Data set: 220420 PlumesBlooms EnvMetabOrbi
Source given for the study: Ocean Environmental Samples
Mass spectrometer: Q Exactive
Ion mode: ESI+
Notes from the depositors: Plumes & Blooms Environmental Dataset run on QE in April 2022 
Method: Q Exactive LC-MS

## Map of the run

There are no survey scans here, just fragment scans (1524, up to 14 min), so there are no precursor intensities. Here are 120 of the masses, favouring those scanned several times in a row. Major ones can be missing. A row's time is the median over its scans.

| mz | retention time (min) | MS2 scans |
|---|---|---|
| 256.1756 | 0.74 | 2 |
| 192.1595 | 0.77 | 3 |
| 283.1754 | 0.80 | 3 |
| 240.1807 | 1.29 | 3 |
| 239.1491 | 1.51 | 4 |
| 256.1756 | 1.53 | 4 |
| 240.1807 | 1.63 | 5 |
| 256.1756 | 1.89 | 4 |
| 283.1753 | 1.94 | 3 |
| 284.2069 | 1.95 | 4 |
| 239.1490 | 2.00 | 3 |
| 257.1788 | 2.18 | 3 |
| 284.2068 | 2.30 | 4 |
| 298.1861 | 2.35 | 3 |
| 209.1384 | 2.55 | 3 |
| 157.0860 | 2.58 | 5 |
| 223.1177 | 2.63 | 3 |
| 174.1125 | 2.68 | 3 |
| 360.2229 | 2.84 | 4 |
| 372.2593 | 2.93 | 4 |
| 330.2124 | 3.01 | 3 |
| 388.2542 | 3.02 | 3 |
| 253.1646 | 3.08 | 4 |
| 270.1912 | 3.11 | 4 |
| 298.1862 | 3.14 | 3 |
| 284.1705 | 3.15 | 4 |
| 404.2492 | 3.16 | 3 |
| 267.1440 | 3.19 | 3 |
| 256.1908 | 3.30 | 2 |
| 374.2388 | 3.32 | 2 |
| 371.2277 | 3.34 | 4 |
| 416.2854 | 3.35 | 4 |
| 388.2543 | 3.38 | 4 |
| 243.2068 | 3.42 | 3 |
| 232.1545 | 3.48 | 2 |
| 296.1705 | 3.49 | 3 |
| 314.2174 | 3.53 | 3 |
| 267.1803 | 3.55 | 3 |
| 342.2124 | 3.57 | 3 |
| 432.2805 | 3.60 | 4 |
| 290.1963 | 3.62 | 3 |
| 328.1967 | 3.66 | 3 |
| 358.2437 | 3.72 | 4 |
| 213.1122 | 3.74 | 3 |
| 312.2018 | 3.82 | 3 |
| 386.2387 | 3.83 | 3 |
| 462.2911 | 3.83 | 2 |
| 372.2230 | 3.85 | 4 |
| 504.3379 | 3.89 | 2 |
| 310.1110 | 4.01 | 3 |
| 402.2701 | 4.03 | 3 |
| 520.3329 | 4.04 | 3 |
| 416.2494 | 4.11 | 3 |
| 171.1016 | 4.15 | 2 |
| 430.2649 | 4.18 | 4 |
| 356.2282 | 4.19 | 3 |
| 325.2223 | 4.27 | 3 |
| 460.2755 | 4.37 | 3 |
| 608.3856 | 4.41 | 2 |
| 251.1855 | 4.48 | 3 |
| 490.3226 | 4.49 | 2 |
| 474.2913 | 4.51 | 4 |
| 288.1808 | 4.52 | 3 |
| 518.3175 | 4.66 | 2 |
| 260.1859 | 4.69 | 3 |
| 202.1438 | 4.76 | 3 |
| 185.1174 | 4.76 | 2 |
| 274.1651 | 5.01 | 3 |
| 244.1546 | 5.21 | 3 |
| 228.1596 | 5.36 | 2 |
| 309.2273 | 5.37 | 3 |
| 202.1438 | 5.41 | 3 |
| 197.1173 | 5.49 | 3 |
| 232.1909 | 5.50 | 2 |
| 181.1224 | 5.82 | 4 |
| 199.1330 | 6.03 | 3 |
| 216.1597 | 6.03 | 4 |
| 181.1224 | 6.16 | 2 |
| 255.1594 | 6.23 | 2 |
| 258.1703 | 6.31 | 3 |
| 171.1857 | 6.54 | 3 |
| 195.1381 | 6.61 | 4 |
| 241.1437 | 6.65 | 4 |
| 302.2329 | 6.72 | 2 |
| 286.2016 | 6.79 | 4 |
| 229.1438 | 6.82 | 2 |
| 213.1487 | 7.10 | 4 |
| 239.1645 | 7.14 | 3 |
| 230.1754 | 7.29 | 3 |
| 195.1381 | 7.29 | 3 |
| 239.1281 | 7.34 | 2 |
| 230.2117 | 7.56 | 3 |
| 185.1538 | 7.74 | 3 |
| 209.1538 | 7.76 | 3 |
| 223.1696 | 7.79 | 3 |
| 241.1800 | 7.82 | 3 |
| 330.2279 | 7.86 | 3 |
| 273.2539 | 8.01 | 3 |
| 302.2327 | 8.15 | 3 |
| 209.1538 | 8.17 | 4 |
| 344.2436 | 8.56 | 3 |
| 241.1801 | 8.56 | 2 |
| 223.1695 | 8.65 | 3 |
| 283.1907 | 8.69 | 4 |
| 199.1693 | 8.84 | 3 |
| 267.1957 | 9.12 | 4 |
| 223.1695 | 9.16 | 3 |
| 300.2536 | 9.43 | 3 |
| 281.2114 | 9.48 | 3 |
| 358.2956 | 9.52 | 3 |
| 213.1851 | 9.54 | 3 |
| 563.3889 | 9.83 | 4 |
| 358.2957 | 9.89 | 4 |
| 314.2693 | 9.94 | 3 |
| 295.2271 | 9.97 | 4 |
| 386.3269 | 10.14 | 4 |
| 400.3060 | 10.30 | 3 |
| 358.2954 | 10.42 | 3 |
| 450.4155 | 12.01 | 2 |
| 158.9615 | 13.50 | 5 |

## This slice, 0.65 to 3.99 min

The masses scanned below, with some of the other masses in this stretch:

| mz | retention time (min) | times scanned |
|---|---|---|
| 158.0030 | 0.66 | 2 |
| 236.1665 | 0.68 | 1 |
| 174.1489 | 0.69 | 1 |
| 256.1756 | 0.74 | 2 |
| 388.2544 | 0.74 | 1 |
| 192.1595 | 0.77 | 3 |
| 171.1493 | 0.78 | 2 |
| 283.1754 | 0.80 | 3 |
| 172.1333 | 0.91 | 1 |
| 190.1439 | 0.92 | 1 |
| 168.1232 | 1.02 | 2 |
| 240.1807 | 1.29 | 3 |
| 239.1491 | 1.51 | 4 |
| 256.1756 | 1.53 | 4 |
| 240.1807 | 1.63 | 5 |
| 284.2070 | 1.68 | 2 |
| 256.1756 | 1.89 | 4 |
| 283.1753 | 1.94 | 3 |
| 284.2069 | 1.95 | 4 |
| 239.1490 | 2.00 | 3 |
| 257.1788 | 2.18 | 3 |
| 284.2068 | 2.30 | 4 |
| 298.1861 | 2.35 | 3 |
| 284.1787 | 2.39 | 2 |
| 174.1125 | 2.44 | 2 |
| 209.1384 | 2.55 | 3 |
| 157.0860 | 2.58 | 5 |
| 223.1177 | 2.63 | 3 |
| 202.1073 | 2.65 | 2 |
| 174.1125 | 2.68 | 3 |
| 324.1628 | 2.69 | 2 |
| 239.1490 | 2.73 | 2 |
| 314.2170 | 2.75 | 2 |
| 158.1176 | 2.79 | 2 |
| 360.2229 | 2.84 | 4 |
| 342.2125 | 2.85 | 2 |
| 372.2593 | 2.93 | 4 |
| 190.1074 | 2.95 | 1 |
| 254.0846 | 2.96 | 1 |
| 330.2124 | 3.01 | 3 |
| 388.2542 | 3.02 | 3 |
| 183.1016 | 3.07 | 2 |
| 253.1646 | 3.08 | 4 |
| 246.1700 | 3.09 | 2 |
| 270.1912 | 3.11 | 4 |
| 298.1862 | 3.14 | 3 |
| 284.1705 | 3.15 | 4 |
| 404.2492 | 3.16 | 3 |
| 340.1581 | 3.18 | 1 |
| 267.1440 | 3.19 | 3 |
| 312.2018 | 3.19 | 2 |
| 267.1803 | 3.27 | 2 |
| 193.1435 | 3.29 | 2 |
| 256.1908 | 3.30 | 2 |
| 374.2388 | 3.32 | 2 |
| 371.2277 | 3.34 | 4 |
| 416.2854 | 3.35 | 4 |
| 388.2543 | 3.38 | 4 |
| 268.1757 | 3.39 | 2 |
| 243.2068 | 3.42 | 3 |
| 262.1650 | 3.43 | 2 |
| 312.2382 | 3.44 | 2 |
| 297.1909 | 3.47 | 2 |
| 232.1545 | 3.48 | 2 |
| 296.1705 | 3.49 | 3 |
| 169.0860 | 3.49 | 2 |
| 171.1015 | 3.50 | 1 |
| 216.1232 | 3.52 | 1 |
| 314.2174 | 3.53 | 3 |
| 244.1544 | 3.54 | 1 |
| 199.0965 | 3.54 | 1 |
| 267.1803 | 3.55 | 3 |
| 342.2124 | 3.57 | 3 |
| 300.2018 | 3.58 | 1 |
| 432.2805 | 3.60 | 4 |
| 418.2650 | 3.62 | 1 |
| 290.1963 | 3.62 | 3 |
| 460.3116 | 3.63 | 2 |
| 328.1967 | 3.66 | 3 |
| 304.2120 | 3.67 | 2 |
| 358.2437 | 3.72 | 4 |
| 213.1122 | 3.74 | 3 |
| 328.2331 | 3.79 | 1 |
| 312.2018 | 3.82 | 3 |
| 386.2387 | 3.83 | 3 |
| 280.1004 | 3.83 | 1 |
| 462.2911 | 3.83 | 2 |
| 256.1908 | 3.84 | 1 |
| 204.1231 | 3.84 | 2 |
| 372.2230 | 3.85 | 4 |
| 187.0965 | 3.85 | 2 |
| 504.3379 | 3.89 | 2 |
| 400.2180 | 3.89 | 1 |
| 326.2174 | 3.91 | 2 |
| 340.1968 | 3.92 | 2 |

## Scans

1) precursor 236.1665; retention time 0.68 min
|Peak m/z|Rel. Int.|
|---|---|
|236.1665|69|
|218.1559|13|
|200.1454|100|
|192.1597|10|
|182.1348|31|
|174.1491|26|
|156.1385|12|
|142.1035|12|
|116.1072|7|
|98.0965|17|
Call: Precursor loses H2O to 218.1559, 2 H2O to 200.1454, 3 H2O to 182.1348. Small ions: 174.1491 C9H20NO2+, 156.1385 C9H18NO+, 116.1072 C6H14NO+, 98.0965 C6H12N+.

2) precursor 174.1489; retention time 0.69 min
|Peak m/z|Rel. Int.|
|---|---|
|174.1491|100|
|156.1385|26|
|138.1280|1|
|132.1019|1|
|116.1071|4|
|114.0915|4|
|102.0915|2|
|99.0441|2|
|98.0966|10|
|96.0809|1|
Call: Composition C9H20NO2+; not identified further.

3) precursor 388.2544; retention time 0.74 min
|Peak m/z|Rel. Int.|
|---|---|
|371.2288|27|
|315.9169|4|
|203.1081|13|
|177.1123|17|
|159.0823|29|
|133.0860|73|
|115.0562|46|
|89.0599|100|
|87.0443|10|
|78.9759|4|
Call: Precursor loses NH3 to 371.2288. Likely Octaethylene glycol, OCCOCCOCCOCCOCCOCCOCCOCCO (C16H34O9, [M+NH4]+). Likely class: Organooxygen compounds.
Candidates for C16H34O9 [M+NH4]+, with the chance of each: Octaethylene glycol, OCCOCCOCCOCCOCCOCCOCCOCCO, p=0.88; none of these, p=0.12

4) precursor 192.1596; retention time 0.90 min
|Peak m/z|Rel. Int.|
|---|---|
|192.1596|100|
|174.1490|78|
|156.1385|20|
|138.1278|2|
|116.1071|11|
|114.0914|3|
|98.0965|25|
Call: Neutral losses: H2O (water) to 174.1490. [M+H]+ of Triisopropanolamine (C9H21NO3); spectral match. OC(C)CN(CC(C)O)CC(C)O

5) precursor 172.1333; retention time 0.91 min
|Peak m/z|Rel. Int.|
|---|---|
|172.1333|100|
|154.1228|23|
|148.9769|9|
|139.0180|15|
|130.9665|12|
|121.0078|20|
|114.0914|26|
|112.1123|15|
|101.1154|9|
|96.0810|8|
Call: Precursor loses H2O to 154.1228, C2H4O2 to 112.1123. Likely formula C9H17NO2 ([M+H]+, ion C9H18NO2+).

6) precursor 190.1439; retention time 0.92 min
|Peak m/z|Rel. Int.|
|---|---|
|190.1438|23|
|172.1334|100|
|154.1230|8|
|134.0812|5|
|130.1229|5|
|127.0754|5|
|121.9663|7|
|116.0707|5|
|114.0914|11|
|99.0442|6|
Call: Likely formula C9H19NO3 ([M+H]+, ion C9H20NO3+).

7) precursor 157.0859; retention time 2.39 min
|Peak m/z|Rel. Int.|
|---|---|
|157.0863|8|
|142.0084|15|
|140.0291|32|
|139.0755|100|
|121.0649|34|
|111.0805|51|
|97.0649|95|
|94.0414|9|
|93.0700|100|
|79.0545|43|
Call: Composition C8H13O3+; not identified further.

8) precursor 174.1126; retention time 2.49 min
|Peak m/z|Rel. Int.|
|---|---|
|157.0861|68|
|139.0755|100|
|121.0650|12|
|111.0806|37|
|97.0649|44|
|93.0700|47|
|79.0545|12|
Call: Assigned product ions: 157.0861 C8H13O3+, 139.0755 C8H11O2+. Likely formula C8H12O3 ([M+NH4]+, ion C8H16NO3+).

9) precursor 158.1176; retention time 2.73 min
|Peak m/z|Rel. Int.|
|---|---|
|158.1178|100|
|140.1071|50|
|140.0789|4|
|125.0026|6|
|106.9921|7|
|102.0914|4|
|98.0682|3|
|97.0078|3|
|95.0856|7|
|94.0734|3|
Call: Precursor loses H2O to 140.1071. Likely formula C8H15NO2 ([M+H]+, ion C8H16NO2+).

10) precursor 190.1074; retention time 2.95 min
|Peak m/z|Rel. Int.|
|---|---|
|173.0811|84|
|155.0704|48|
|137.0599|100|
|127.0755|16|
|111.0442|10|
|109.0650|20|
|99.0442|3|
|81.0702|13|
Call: Composition C8H16NO4+; not identified further.

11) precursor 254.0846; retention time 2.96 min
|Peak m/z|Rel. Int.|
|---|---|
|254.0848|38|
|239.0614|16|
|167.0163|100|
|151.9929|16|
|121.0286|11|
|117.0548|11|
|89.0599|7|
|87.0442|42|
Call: Fragments: 167.0163 C8H7O2S+, 121.0286 C7H5O2+, 117.0548 C5H9O3+, 87.0442 C4H7O2+. Likely formula C12H15NO3S ([M+H]+, ion C12H16NO3S+). Likely class: Benzene and substituted derivatives.
Candidates for C12H15NO3S [M+H]+, with the chance of each: CS(=O)c1ccc(C(=O)N2CCOCC2)cc1 (in silico), p=0.17; none of these, p=0.83

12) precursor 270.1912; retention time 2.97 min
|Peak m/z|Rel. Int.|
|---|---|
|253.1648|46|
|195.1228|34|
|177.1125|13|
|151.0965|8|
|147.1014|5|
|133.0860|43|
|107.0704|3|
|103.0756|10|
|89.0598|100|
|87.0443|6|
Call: Likely formula C11H24O6 ([M+NH4]+, ion C11H28NO6+).
Candidates for C11H24O6 [M+NH4]+, with the chance of each: CC(CO)OCCOCCOCCOCCO (in silico), p=0.10; CC(O)COCCOCCOCCOCCO, p=0.10; 2,5,8,11,14-Pentaoxahexadecan-16-ol, COCCOCCOCCOCCOCCO, p=0.07; none of these, p=0.73

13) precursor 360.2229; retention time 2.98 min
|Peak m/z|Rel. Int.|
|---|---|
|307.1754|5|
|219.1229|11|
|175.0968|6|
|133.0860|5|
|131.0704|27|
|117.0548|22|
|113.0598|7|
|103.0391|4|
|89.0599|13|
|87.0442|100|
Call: Composition C14H34NO9+; not identified further. This ion alone may not settle the call.

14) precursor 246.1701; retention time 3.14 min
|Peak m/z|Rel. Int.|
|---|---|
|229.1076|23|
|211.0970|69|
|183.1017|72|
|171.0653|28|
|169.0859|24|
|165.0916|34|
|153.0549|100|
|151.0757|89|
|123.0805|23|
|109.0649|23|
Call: Assigned product ions: 183.1017 C10H15O3+, 151.0757 C9H11O2+. Likely formula C12H20O4 ([M+NH4]+, ion C12H24NO4+).

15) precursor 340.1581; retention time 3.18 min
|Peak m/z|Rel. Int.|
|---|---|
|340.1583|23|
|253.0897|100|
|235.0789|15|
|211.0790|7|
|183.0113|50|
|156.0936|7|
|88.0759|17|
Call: Fragments: 253.0897 C13H17O3S+, 235.0789 C13H15O2S+, 211.0790 C11H15O2S+, 183.0113 C8H7O3S+, 88.0759 C4H10NO+. Tentative composition C17H26NO4S+.

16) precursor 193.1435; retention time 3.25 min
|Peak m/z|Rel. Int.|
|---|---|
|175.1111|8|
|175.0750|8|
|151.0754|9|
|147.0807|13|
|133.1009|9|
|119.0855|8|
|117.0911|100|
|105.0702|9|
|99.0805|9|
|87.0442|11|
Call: Fragments: 117.0911 C6H13O2+, 105.0702 C8H9+, 99.0805 C6H11O+, 87.0442 C4H7O2+. Likely formula C9H20O4 ([M+H]+, ion C9H21O4+). Likely class: Organooxygen compounds.

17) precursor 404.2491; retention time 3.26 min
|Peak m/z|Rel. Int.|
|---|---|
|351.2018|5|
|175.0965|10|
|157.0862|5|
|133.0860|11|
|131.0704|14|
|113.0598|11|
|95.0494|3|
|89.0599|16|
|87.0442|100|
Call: Composition C16H38NO10+; not identified further. This ion alone may not settle the call.

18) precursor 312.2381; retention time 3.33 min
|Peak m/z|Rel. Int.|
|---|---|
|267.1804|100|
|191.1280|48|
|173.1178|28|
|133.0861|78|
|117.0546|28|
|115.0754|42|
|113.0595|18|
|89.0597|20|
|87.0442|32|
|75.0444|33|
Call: Precursor loses C2H7N to 267.1804. Likely formula C14H30O6 ([M+NH4]+, ion C14H34NO6+).

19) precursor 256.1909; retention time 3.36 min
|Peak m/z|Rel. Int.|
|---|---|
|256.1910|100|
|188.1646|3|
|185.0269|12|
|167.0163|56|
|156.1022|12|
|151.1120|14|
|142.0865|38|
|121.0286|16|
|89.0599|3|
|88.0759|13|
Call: Composition C14H26NO3+; not identified further. A better scan would help confirm this.

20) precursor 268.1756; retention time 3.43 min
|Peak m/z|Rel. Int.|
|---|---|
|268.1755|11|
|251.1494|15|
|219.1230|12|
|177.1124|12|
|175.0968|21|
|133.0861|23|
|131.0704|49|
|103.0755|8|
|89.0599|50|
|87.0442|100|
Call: Likely formula C11H22O6 ([M+NH4]+, ion C11H26NO6+).
Candidates for C11H22O6 [M+NH4]+, with the chance of each: COCCOCCOCCOCCOCC=O, p=0.22; methyl 3-[2-[2-(2-methoxyethoxy)ethoxy]ethoxy]propanoate, COCCOCCOCCOCCC(=O)OC, p=0.14; none of these, p=0.64

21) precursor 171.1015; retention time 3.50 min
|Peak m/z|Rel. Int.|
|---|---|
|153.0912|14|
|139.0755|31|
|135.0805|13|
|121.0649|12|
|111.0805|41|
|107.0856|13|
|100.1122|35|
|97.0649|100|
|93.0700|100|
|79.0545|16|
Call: Precursor loses H2O to 153.0912, CH4O to 139.0755, 2 H2O to 135.0805, C2H4O2 to 111.0805. Likely formula C9H14O3 ([M+H]+, ion C9H15O3+).

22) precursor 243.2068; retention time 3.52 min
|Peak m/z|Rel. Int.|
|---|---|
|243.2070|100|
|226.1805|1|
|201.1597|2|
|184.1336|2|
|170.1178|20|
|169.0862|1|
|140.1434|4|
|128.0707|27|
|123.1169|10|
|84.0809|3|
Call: Likely formula C13H26N2O2 ([M+H]+, ion C13H27N2O2+).
Candidates for C13H26N2O2 [M+H]+, with the chance of each: propan-2-yl N-(2,2,6,6-tetramethylpiperidin-4-yl)carbamate, CC(C)OC(=O)NC1CC(C)(C)NC(C)(C)C1, p=0.29; CCCOC(=O)NC1CC(C)(C)NC(C)(C)C1 (in silico), p=0.03; none of these, p=0.68

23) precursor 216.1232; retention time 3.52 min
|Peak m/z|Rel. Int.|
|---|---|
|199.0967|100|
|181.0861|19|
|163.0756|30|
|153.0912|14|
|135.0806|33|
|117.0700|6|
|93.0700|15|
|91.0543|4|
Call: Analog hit: Isolactarorufin | CC1(C)CC2C(C1)C(C)(O)C13CC1(COC3=O)C2O | [M+NH4]+ | delta -68.0626 | -C5H8. 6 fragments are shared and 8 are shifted. So [M+NH4]+ of C10H14O4. The scaffold is a hypothesis.

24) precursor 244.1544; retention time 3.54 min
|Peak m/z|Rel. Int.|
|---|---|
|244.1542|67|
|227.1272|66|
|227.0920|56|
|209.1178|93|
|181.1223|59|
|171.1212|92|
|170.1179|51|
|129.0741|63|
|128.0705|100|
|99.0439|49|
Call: Composition C12H22NO4+; not identified further.

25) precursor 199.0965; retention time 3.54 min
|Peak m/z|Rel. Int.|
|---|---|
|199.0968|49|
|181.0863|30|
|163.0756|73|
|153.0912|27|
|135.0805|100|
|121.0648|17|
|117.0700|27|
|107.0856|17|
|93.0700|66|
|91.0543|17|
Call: Comes out with scan 23, and the two masses fit one molecule, C10H14O4, as [M+NH4]+ there and [M+H]+ here. That would make the ion C10H15O4+.

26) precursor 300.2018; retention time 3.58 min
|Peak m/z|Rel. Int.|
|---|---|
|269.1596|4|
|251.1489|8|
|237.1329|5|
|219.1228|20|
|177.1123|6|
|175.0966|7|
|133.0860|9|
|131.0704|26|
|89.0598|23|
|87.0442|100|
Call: Peaks explained: 131.0704 C6H11O3+, 87.0442 C4H7O2+. Likely formula C12H26O7 ([M+NH4]+, ion C12H30NO7+). Likely class: Organooxygen compounds.
Candidates for C12H26O7 [M+NH4]+, with the chance of each: COC(COCCOCCOCCOCCO)OC, p=0.27; none of these, p=0.73

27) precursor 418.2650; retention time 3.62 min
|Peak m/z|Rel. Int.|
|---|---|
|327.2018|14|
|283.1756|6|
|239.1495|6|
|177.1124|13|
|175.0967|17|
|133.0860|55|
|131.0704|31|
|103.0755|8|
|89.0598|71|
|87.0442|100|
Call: Likely formula C17H36O10 ([M+NH4]+, ion C17H40NO10+).

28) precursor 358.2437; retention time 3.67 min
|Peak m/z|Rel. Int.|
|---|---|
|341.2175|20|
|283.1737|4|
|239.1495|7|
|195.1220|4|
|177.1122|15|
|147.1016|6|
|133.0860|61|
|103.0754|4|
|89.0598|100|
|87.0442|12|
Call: Likely formula C15H32O8 ([M+NH4]+, ion C15H36NO8+). Likely class: Organooxygen compounds.

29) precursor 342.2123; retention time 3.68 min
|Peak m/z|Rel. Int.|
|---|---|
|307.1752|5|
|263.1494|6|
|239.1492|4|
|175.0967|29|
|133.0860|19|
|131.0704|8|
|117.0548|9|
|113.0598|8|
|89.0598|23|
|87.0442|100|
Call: Assigned product ions: 175.0967 C8H15O4+, 87.0442 C4H7O2+. Likely formula C14H28O8 ([M+NH4]+, ion C14H32NO8+).
Candidates for C14H28O8 [M+NH4]+, with the chance of each: formylmethyl hexaethylene glycol, O=CCOCCOCCOCCOCCOCCOCCO, p=0.20; O=C(O)CCCOCCOCCOCCOCCOCCO (in silico), p=0.04; 1,4,7,10,13,16-hexaoxacycloicosane-18,19-diol, OC1COCCOCCOCCOCCOCCOCC1O, p=0.04; none of these, p=0.72

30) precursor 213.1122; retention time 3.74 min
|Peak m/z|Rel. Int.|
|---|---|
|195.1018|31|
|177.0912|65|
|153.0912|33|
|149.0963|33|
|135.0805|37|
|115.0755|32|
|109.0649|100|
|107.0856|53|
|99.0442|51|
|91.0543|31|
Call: Composition C11H17O4+; not identified further.

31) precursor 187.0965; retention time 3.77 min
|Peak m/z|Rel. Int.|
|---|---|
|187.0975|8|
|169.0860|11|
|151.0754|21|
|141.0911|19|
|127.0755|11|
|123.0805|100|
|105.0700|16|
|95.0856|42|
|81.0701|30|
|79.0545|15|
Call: Peaks explained: 151.0754 C9H11O2+, 141.0911 C8H13O2+, 105.0700 C8H9+, 95.0856 C7H11+, 81.0701 C6H9+, 79.0545 C6H7+. Composition C9H15O4+; not identified further.

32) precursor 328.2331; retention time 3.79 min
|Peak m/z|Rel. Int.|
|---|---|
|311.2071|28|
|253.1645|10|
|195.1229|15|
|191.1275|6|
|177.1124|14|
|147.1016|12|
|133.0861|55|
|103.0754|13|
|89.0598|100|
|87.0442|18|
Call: Likely formula C14H30O7 ([M+NH4]+, ion C14H34NO7+). Likely class: Organooxygen compounds.
Candidates for C14H30O7 [M+NH4]+, with the chance of each: OCCCOCCOCCOCCOCCOCCCO, p=0.10; OCCCOCCCOCCOCCOCCOCCO (in silico), p=0.05; CC(O)COC(C)COCCOCCOCCOCCO (in silico), p=0.04; none of these, p=0.81

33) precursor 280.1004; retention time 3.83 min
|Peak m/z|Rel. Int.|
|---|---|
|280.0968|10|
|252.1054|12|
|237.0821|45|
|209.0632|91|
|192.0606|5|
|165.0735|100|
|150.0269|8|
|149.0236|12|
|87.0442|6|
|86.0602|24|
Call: Precursor loses CO to 252.1054. Tentative composition C14H18NO3S+.

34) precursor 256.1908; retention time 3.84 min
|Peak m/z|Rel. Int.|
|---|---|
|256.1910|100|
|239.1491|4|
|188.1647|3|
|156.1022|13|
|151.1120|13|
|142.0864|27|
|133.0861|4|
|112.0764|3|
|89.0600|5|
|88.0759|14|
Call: Composition C14H26NO3+; not identified further.

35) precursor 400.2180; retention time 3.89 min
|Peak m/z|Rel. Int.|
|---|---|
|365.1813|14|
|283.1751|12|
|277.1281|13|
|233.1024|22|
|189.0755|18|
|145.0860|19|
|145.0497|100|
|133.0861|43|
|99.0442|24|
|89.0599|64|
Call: Fragments: 145.0497 C6H9O4+, 133.0861 C6H13O3+, 99.0442 C5H7O2+, 89.0599 C4H9O2+. Likely formula C16H30O10 ([M+NH4]+, ion C16H34NO10+).
Candidates for C16H30O10 [M+NH4]+, with the chance of each: O=C(O)CCC(=O)OCCOCCOCCOCCOCCOCCO (in silico), p=0.14; O=C(O)CCOCCOCCOCCOCCOCCOCCC(=O)O, p=0.03; none of these, p=0.83

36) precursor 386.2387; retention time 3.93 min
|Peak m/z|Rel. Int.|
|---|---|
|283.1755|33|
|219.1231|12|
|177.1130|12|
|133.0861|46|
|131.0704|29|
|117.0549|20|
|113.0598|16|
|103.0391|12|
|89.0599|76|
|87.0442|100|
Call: Likely formula C16H32O9 ([M+NH4]+, ion C16H36NO9+).
Candidates for C16H32O9 [M+NH4]+, with the chance of each: COC(=O)CCOCCOCCOCCOCCOCCOCCO, p=0.13; none of these, p=0.87

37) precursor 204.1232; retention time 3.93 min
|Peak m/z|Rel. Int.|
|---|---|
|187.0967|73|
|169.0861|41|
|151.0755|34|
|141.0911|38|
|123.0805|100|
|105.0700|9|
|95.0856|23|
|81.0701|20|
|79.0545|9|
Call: Fragments: 187.0967 C9H15O4+, 169.0861 C9H13O3+, 151.0755 C9H11O2+, 141.0911 C8H13O2+, 95.0856 C7H11+, 81.0701 C6H9+. Composition C9H18NO4+; not identified further.

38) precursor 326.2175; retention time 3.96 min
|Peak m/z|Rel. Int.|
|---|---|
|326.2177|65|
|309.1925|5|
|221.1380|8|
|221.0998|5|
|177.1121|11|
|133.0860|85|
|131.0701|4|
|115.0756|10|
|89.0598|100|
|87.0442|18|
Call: Likely formula C14H28O7 ([M+NH4]+, ion C14H32NO7+).
Candidates, with the chance of each: 21-Crown-7, C1COCCOCCOCCOCCOCCOCCO1 as [M+NH4]+, p=0.45; C=COCCOCCOCCOCCOCCOCCO as [M+NH4]+, p=0.12; 2-methyl-1,3,6,9,12,15,18-heptaoxacycloicosane, CC1OCCOCCOCCOCCOCCOCCO1 as [M+NH4]+, p=0.07; NCCOCCOCCOCCOCCOCCOCCO as [M+H]+, p=0.03; none of these, p=0.33

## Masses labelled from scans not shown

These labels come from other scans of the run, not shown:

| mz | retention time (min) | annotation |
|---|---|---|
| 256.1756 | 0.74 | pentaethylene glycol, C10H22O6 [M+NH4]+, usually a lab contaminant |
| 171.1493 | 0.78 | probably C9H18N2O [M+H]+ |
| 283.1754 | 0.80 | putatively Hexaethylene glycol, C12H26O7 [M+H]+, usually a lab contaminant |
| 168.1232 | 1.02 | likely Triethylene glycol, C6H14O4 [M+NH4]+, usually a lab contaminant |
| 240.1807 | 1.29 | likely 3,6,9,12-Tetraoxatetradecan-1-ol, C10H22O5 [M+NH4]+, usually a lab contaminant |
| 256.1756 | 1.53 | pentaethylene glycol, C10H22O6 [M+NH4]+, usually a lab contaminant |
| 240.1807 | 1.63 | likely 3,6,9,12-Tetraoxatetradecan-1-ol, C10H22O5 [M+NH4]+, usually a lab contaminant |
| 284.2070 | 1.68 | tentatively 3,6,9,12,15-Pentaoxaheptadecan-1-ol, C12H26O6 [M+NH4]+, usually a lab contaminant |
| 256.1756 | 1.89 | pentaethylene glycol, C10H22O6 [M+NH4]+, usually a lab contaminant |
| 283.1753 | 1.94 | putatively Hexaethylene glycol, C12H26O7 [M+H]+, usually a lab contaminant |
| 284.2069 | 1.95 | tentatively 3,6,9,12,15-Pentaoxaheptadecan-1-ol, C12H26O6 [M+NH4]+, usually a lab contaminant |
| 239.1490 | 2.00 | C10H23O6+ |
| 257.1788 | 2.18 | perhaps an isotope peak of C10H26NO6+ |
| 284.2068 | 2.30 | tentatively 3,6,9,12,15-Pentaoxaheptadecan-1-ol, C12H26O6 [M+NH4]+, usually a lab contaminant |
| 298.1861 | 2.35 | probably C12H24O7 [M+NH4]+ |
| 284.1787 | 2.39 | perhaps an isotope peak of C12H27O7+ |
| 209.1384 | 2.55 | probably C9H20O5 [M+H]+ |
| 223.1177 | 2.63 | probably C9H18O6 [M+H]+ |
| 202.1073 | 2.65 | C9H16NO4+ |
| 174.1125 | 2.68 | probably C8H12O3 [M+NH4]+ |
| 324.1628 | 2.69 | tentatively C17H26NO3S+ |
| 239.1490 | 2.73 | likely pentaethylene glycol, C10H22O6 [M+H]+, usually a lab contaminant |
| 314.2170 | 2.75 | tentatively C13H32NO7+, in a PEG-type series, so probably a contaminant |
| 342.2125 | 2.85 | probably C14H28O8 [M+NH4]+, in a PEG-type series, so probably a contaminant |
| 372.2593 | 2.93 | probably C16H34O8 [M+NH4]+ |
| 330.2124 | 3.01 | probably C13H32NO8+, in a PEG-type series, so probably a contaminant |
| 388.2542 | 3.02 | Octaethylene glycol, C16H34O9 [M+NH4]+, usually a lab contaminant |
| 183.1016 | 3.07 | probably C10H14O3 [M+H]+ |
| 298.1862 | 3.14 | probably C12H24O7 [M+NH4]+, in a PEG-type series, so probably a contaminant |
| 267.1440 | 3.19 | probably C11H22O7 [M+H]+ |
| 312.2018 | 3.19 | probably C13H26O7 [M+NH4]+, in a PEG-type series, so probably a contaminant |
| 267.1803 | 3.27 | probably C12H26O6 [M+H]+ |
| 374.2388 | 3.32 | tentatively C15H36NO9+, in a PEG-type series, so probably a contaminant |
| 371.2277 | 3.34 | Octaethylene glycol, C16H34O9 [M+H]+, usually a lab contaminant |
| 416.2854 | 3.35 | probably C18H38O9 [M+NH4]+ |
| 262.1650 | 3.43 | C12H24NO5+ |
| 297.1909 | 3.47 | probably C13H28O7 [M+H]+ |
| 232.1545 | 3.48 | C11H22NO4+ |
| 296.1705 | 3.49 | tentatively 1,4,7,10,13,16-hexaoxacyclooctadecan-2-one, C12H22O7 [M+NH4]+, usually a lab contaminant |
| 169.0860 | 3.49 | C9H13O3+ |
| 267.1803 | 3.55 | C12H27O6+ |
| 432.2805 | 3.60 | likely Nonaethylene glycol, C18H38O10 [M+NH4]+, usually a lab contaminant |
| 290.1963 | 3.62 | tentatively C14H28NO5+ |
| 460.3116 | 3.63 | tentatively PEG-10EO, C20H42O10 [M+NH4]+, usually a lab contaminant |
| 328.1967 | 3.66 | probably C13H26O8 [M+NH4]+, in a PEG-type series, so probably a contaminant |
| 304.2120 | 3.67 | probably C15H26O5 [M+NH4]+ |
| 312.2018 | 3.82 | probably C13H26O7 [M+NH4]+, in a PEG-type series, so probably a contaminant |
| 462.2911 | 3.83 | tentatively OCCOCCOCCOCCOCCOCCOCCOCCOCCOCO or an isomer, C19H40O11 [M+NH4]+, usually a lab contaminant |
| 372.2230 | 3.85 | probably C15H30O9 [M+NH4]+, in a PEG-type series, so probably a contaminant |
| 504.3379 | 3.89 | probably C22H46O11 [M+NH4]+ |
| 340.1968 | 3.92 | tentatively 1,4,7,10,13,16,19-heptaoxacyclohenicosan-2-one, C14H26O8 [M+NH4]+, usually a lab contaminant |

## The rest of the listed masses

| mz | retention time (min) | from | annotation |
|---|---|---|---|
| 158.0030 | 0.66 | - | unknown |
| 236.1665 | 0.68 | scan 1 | unknown |
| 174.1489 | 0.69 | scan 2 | C9H20NO2+ |
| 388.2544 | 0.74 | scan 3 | likely Octaethylene glycol, C16H34O9 [M+NH4]+, usually a lab contaminant |
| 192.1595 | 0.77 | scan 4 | putatively Triisopropanolamine, C9H21NO3 [M+H]+, usually a lab contaminant |
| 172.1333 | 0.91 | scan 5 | probably C9H17NO2 [M+H]+ |
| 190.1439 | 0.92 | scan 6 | probably C9H19NO3 [M+H]+ |
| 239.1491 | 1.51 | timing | probably [M+H]+ of the molecule that gives 256.1756 (pentaethylene glycol), usually a lab contaminant |
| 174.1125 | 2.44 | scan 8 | probably C8H12O3 [M+NH4]+ |
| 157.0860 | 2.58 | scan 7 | C8H13O3+ |
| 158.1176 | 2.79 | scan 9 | probably C8H15NO2 [M+H]+ |
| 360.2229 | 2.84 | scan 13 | probably C14H34NO9+ |
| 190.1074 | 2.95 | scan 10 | C8H16NO4+ |
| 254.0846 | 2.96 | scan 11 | probably C12H15NO3S [M+H]+ |
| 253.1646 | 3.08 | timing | probably [M+H]+ of the molecule that gives 270.1912 (C11H24O6), in a PEG-type series, so probably a contaminant |
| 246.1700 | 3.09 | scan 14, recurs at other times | probably C12H20O4 [M+NH4]+ (perhaps background, or a peak's tail) |
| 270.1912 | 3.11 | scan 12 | probably C11H24O6 [M+NH4]+, in a PEG-type series, so probably a contaminant |
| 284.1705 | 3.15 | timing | probably [M+NH4]+ of the molecule that gives 267.1440 (C11H22O7) |
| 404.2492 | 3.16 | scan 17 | probably C16H38NO10+ |
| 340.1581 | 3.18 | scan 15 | tentatively C17H26NO4S+ |
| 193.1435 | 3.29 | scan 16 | probably C9H20O4 [M+H]+ |
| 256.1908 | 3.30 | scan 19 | probably C14H26NO3+ |
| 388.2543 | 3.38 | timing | probably [M+NH4]+ of the molecule that gives 371.2277 (Octaethylene glycol), usually a lab contaminant |
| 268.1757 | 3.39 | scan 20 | probably C11H22O6 [M+NH4]+, in a PEG-type series, so probably a contaminant |
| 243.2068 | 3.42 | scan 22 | probably C13H26N2O2 [M+H]+ |
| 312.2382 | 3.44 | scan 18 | probably C14H30O6 [M+NH4]+ |
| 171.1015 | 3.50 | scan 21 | probably C9H14O3 [M+H]+ |
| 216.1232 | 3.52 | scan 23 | probably C10H14O4 [M+NH4]+ |
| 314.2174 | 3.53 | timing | probably [M+NH4]+ of the molecule that gives 297.1909 (C13H28O7) |
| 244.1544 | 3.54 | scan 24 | C12H22NO4+ |
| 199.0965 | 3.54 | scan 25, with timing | probably [M+H]+ of the molecule that gives 216.1232 (C10H14O4) |
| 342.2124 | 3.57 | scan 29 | probably C14H28O8 [M+NH4]+, in a PEG-type series, so probably a contaminant |
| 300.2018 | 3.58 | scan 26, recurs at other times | probably C12H26O7 [M+NH4]+ (perhaps background, or a peak's tail) |
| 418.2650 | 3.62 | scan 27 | probably C17H36O10 [M+NH4]+, in a PEG-type series, so probably a contaminant |
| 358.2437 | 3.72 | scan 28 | probably C15H32O8 [M+NH4]+, in a PEG-type series, so probably a contaminant |
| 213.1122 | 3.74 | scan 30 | C11H17O4+ |
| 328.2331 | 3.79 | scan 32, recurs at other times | probably C14H30O7 [M+NH4]+ (perhaps background, or a peak's tail) |
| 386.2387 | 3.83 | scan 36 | probably C16H32O9 [M+NH4]+, in a PEG-type series, so probably a contaminant |
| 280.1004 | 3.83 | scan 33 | tentatively C14H18NO3S+ |
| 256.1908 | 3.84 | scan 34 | C14H26NO3+ |
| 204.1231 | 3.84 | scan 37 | C9H18NO4+ |
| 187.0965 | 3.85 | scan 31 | C9H15O4+ |
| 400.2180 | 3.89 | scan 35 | probably C16H30O10 [M+NH4]+ |
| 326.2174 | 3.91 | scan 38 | probably C14H28O7 [M+NH4]+, in a PEG-type series, so probably a contaminant |

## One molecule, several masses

- At 1.53 min, 2 masses probably come from one molecule, pentaethylene glycol (C10H22O6), usually a lab contaminant: 256.1756 [M+NH4]+ and 239.1491 [M+H]+.
- At 3.11 min, 2 masses probably come from one molecule, C11H24O6, in a PEG-type series, so probably a contaminant: 270.1912 [M+NH4]+ and 253.1646 [M+H]+.
- At 3.19 min, 2 masses probably come from one molecule, C11H22O7: 267.1440 [M+H]+ and 284.1705 [M+NH4]+.
- At 3.34 min, 2 masses probably come from one molecule, Octaethylene glycol (C16H34O9), usually a lab contaminant: 371.2277 [M+H]+ and 388.2543 [M+NH4]+.
- At 3.47 min, 2 masses probably come from one molecule, C13H28O7: 297.1909 [M+H]+ and 314.2174 [M+NH4]+.
- At 3.52 min, 2 masses probably come from one molecule, C10H14O4: 216.1232 [M+NH4]+ and 199.0965 [M+H]+.